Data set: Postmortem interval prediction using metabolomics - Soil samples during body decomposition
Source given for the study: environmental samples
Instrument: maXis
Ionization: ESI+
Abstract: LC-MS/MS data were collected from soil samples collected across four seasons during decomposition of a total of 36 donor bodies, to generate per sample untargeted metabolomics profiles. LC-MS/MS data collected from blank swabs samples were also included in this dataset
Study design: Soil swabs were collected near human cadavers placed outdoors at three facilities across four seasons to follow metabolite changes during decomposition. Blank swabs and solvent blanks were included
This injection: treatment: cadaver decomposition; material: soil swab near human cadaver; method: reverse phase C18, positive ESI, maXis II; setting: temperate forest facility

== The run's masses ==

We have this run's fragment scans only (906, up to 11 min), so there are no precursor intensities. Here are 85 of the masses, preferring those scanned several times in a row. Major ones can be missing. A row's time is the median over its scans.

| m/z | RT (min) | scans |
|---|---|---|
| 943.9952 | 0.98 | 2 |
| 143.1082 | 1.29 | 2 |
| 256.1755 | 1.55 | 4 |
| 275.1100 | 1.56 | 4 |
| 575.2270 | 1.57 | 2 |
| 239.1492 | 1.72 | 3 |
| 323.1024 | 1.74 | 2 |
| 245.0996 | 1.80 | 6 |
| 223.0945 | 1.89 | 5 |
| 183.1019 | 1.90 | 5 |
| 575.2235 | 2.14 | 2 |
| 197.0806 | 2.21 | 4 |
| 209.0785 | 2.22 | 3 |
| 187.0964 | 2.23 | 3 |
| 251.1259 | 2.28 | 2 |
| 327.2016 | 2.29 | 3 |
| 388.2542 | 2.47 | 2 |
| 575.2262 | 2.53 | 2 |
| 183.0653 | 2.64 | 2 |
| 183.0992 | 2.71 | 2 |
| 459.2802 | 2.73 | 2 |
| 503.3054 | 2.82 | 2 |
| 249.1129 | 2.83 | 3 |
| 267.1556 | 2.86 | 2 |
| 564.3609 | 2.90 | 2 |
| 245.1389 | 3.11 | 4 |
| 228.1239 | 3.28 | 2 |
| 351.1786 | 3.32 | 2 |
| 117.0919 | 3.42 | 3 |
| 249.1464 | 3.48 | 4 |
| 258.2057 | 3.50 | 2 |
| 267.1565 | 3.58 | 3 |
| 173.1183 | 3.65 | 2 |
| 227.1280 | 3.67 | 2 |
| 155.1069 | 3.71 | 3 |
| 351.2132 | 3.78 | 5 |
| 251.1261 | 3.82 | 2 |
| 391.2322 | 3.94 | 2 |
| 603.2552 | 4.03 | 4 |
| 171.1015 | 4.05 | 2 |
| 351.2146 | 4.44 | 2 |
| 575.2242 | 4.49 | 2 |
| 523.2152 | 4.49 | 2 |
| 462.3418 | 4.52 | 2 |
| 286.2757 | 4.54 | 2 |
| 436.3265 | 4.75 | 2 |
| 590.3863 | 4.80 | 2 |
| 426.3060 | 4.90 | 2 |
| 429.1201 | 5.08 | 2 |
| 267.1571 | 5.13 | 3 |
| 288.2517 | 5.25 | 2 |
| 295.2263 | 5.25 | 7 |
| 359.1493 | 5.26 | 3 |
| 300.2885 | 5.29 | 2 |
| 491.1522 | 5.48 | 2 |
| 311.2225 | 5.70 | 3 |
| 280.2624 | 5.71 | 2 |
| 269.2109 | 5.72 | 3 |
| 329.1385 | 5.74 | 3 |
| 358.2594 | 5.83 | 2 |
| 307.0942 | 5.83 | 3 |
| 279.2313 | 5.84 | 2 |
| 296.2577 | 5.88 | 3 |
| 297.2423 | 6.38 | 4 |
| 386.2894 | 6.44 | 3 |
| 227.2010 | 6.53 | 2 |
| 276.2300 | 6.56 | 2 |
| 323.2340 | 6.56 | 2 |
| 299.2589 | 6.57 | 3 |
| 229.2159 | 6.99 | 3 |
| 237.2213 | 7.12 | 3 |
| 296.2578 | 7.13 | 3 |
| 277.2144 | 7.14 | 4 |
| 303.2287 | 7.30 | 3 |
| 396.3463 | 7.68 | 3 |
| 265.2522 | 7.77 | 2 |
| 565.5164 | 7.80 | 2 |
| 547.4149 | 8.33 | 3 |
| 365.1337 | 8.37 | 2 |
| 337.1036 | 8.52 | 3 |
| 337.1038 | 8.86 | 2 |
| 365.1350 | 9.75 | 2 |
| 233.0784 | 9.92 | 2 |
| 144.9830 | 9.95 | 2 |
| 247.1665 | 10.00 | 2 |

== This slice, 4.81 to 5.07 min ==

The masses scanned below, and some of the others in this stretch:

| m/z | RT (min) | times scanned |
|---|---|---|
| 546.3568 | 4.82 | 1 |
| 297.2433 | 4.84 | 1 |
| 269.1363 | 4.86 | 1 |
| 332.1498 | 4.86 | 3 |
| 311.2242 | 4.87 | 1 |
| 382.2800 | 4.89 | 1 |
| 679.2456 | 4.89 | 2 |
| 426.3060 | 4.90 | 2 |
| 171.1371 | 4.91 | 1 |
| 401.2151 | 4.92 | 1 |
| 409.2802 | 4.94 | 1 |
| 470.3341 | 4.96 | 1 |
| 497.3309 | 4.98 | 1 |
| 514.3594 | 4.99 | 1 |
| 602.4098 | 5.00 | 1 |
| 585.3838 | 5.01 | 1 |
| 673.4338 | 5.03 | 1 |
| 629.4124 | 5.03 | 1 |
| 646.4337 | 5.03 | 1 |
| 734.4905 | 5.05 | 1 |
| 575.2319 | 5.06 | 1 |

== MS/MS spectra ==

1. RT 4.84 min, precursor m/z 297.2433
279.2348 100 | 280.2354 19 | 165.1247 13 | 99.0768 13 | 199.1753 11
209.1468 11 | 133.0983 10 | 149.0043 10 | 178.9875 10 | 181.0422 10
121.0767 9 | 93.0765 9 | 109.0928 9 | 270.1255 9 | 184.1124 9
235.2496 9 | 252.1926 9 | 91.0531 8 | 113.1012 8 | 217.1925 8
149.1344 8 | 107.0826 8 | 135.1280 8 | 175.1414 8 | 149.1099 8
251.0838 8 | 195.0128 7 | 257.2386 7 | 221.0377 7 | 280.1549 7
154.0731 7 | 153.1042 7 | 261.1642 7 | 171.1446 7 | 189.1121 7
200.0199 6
Best ion formula, uncertain: C18H33O3+. A better scan would help confirm this.
Fragment ions:
  m/z 279.2348 C18H31O2+ (H2O lost)
  m/z 217.1925 C16H25+
  m/z 91.0531 C7H7+

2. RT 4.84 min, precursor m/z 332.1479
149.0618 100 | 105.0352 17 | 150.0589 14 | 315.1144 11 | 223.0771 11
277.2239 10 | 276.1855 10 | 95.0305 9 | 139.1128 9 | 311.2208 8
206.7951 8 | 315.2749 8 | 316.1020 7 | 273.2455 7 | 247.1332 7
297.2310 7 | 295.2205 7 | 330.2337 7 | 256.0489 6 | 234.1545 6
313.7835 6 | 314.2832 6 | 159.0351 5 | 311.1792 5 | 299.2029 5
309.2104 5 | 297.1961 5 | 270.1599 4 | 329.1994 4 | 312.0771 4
The ion is C18H22NO5+. A better scan would help confirm this. Some main peaks are unassigned, so the spectrum may be mixed.

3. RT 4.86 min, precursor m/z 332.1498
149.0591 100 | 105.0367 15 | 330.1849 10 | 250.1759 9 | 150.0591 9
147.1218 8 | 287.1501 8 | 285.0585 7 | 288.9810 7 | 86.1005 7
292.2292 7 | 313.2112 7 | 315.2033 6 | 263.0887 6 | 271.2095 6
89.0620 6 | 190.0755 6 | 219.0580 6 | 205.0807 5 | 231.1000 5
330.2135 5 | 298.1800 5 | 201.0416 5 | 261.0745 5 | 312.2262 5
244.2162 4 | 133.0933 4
The ion is C18H22NO5+. A better scan would help confirm this.
Fragment ions:
  m/z 263.0887 C14H15O5+ (C4H7N lost)
  m/z 261.0745 C14H13O5+ (C4H9N lost)
  m/z 231.1000 C14H15O3+
  m/z 149.0591 C9H9O2+

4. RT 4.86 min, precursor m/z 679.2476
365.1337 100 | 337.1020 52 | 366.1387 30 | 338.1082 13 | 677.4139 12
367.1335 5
Tentative formulas, best first: C29H43O18+, score 0.10.

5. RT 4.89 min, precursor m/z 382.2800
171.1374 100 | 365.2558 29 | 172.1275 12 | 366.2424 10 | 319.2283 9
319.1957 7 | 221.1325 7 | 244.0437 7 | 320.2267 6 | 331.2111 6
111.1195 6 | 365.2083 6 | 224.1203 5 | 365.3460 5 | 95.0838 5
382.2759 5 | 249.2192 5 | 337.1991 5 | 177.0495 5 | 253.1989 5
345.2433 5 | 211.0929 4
Likely formula C18H36O7 ([M+NH4]+, ion C18H40NO7+). A better scan would help confirm this.
Fragment ions:
  m/z 382.2759 precursor
  m/z 365.2558 C18H37O7+ (NH3 lost)
  m/z 249.2192 C17H29O+
  m/z 171.1374 C10H19O2+
  m/z 95.0838 C7H11+
Ranked candidates for C18H36O7 [M+NH4]+:
  CCCCCCCC(=O)OCCOCCOCCOCCOCCO: 42%
  none of these: 58%

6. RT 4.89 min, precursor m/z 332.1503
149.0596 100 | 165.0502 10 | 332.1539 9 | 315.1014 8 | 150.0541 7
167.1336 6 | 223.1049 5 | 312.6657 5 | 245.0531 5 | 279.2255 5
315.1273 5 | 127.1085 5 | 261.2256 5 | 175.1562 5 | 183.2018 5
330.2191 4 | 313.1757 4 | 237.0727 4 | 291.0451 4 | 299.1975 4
Best ion formula, uncertain: C18H22NO5+. A better scan would help confirm this.
Fragment ions:
  m/z 150.0541 C8H8NO2+
  m/z 149.0596 C9H9O2+
Ranked candidates for C18H18O5 [M+NH4]+:
  Diethylene glycol dibenzoate, O=C(OCCOCCOC(=O)c1ccccc1)c1ccccc1: 27%
  none of these: 73%

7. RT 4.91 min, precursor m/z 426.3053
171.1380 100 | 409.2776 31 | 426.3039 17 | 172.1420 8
Likely formula C20H40O8 ([M+NH4]+, ion C20H44NO8+).
Fragment ions:
  m/z 426.3039 precursor
  m/z 409.2776 C20H41O8+ (NH3 lost)
  m/z 171.1380 C10H19O2+
Ranked candidates for C20H40O8 [M+NH4]+:
  CCCCCCCC(=O)OCCOCCOCCOCCOCCOCCO: 32%
  CCCCC(CC)C(=O)OCCOCCOCCOCCOCCOCCO: 26%
  none of these: 42%

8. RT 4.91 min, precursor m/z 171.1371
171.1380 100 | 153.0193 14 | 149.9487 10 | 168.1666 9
Best ion formula, uncertain: C10H19O2+.

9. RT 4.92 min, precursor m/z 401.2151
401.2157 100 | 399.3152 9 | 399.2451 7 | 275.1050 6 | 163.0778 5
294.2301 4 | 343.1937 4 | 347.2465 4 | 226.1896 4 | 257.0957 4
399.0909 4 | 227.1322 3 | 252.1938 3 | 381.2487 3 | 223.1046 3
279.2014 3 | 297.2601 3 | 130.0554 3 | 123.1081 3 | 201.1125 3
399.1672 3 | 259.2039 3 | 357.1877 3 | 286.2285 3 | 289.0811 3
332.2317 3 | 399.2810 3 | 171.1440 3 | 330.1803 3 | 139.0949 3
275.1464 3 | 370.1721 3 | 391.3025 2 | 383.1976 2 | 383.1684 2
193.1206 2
Precursor loses CH5N to 370.1721.

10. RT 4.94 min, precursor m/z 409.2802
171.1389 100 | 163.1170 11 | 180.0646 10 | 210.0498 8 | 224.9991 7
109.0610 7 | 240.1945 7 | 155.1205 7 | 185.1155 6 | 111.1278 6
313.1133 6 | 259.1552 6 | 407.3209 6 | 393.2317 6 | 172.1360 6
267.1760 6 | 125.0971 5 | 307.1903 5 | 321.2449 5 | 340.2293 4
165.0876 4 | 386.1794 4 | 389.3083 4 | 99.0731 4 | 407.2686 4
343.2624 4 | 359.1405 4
Elutes with scan 7, and the two masses fit one molecule, C20H40O8, as [M+NH4]+ there and [M+H]+ here. So this ion is probably C20H41O8+.
Fragment ions:
  m/z 307.1903 C18H27O4+
  m/z 185.1155 C10H17O3+
  m/z 171.1389 C10H19O2+
  m/z 125.0971 C8H13O+
Ranked candidates for C20H40O8 [M+H]+:
  CCCCCCCC(=O)OCCOCCOCCOCCOCCOCCO: 33%
  none of these: 67%

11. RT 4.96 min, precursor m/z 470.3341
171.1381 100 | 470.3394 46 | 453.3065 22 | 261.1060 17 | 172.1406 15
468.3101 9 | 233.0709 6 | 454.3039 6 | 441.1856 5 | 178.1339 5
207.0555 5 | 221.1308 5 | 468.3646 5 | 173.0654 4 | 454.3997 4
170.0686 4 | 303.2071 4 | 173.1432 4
Likely formula C22H44O9 ([M+NH4]+, ion C22H48NO9+). A better scan would help confirm this.
Fragment ions:
  m/z 454.3039 C21H44NO9+ (CH4 lost)
  m/z 453.3065 C22H45O9+ (NH3 lost)
  m/z 221.1308 C17H17+
  m/z 171.1381 C10H19O2+
Ranked candidates for C22H44O9 [M+NH4]+:
  CCCCCCCC(=O)OCCOCCOCCOCCOCCOCCOCCO: 31%
  CCCCC(CC)C(=O)OCCOCCOCCOCCOCCOCCOCCO: 16%
  none of these: 53%

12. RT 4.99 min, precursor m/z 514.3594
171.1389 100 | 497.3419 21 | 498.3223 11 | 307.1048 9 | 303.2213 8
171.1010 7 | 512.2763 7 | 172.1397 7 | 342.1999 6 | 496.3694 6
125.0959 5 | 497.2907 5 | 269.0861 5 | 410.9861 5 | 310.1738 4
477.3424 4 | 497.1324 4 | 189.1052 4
Likely formula C24H48O10 ([M+NH4]+, ion C24H52NO10+). A better scan would help confirm this.
Fragment ions:
  m/z 498.3223 C23H48NO10+ (CH4 lost)
  m/z 269.0861 C9H17O9+
  m/z 171.1389 C10H19O2+
  m/z 171.1010 C9H15O3+
  m/z 125.0959 C8H13O+
Ranked candidates for C24H48O10 [M+NH4]+:
  CCCCCCCC(=O)OCCOCCOCCOCCOCCOCCOCCOCCO: 34%
  CCCCC(CC)C(=O)OCCOCCOCCOCCOCCOCCOCCOCCO: 19%
  none of these: 47%

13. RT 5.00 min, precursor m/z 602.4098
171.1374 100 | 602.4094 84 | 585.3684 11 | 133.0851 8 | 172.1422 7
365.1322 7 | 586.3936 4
[M+NH4]+ of C28H56O12; best candidate, uncertain: CCCCCCCC(=O)OCCOCCOCCOCCOCCOCCOCCOCCOCCOCCO. A better scan would help confirm this.
Fragment ions:
  m/z 602.4094 precursor
  m/z 171.1374 C10H19O2+
  m/z 133.0851 C6H13O3+
Ranked candidates for C28H56O12 [M+NH4]+:
  CCCCCCCC(=O)OCCOCCOCCOCCOCCOCCOCCOCCOCCOCCO: 53%
  CCCCC(CC)C(=O)OCCOCCOCCOCCOCCOCCOCCOCCOCCOCCO: 15%
  none of these: 32%

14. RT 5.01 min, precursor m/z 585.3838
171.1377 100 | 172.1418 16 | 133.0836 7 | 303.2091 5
Appears at about the same time as scan 13, and together they fit one molecule, C28H56O12, as [M+NH4]+ there and [M+H]+ here. [M+H]+ of C28H56O12; best candidate, uncertain: CCCCCCCC(=O)OCCOCCOCCOCCOCCOCCOCCOCCOCCOCCO.
Fragment ions:
  m/z 303.2091 C23H27+
  m/z 171.1377 C10H19O2+
Ranked candidates for C28H56O12 [M+H]+:
  CCCCCCCC(=O)OCCOCCOCCOCCOCCOCCOCCOCCOCCOCCO: 51%
  CCCCC(CC)C(=O)OCCOCCOCCOCCOCCOCCOCCOCCOCCOCCO: 11%
  none of these: 38%

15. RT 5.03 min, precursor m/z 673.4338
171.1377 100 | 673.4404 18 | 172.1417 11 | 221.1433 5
Best ion formula, uncertain: C32H65O14+.
Fragment ions:
  m/z 673.4404 precursor
  m/z 171.1377 C10H19O2+
Ranked candidates for C32H64O14 [M+H]+:
  CCCCCCCC(=O)OCCOCCOCCOCCOCCOCCOCCOCCOCCOCCOCCOCCO: 6%
  CCCCC(CC)C(=O)OCCOCCOCCOCCOCCOCCOCCOCCOCCOCCOOCCCCO: 4%
  none of these: 90%

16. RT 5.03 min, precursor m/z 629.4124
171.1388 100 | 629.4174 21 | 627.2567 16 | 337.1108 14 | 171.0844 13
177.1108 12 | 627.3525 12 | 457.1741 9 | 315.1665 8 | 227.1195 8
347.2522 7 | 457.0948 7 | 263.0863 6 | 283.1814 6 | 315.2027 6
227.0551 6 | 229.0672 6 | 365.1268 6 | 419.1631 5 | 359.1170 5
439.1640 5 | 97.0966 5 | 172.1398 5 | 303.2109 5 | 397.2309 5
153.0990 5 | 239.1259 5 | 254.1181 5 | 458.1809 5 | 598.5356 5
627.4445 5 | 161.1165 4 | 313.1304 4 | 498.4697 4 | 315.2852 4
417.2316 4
[M+H]+ of C30H60O13; best candidate, uncertain: CCCCCCCC(=O)OCCOCCOCCOCCOCCOCCOCCOCCOCCOCCOCCO. A better scan would help confirm this.
Fragment ions:
  m/z 629.4174 precursor
  m/z 417.2316 C17H37O11+
  m/z 365.1268 C11H25O13+
  m/z 359.1170 C12H23O12+
  m/z 315.1665 C12H27O9+
  m/z 313.1304 C15H21O7+
  m/z 303.2109 C23H27+
  m/z 239.1259 C13H19O4+
  m/z 229.0672 C17H9O+
  m/z 227.0551 C10H11O6+
  m/z 177.1108 C8H17O4+
  m/z 171.1388 C10H19O2+
  m/z 161.1165 C8H17O3+
Ranked candidates for C30H60O13 [M+H]+:
  CCCCCCCC(=O)OCCOCCOCCOCCOCCOCCOCCOCCOCCOCCOCCO: 61%
  CCCCC(CC)C(=O)OCCOCCOCCOCCOCCOCCOCCOCCOCCOCCOCCO: 6%
  none of these: 33%

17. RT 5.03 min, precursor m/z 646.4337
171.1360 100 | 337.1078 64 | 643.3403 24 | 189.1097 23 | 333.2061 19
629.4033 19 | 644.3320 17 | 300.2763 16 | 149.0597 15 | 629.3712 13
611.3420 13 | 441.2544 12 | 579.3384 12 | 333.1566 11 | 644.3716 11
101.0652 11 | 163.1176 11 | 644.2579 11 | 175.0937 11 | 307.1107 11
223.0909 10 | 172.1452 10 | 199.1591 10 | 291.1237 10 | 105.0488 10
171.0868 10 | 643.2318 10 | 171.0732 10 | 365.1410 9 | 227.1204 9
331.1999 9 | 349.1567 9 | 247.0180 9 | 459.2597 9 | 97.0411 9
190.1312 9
Best ion formula, uncertain: C30H64NO13+. This ion alone may not settle the call.

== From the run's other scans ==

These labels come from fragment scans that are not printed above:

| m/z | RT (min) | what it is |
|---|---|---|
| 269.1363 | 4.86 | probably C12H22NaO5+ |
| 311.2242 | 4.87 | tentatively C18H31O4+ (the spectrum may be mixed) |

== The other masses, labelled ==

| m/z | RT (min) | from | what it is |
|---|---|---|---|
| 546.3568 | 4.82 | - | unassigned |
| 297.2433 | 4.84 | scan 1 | tentatively C18H33O3+ |
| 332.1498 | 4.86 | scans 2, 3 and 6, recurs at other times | probably C18H22NO5+ (the spectrum may be mixed) (perhaps background, or a peak's tail) |
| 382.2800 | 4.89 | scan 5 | probably C18H36O7 [M+NH4]+ |
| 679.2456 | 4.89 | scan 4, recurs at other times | unassigned (perhaps background, or a peak's tail) |
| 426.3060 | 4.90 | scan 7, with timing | probably [M+NH4]+ of the molecule that gives 409.2802 (C20H40O8) |
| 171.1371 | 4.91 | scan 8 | tentatively C10H19O2+ |
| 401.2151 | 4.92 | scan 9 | unassigned |
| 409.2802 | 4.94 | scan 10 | probably C20H40O8 [M+H]+ |
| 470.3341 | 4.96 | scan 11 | probably C22H44O9 [M+NH4]+ |
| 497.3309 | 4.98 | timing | probably [M+H]+ of the molecule that gives 514.3594 (C24H48O10) |
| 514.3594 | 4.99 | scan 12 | probably C24H48O10 [M+NH4]+ |
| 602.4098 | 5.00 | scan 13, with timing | probably [M+NH4]+ of the molecule that gives 585.3838 (tentatively CCCCCCCC(=O)OCCOCCOCCOCCOCCOCCOCCOCCOCCOCCO), usually a lab contaminant |
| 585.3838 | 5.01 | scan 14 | tentatively CCCCCCCC(=O)OCCOCCOCCOCCOCCOCCOCCOCCOCCOCCO, C28H56O12 [M+H]+, usually a lab contaminant |
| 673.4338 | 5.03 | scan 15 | tentatively C32H65O14+ |
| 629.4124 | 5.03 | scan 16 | tentatively CCCCCCCC(=O)OCCOCCOCCOCCOCCOCCOCCOCCOCCOCCOCCO, C30H60O13 [M+H]+, usually a lab contaminant |
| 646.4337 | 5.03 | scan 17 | tentatively C30H64NO13+ |
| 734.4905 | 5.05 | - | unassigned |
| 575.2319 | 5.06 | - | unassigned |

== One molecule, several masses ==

- At 4.94 min, 2 masses probably come from one molecule, C20H40O8: 409.2802 [M+H]+ and 426.3060 [M+NH4]+.
- At 4.99 min, 2 masses probably come from one molecule, C24H48O10: 514.3594 [M+NH4]+ and 497.3309 [M+H]+.
- At 5.01 min, 2 masses probably come from one molecule, tentatively CCCCCCCC(=O)OCCOCCOCCOCCOCCOCCOCCOCCOCCOCCO (C28H56O12), usually a lab contaminant: 585.3838 [M+H]+ and 602.4098 [M+NH4]+.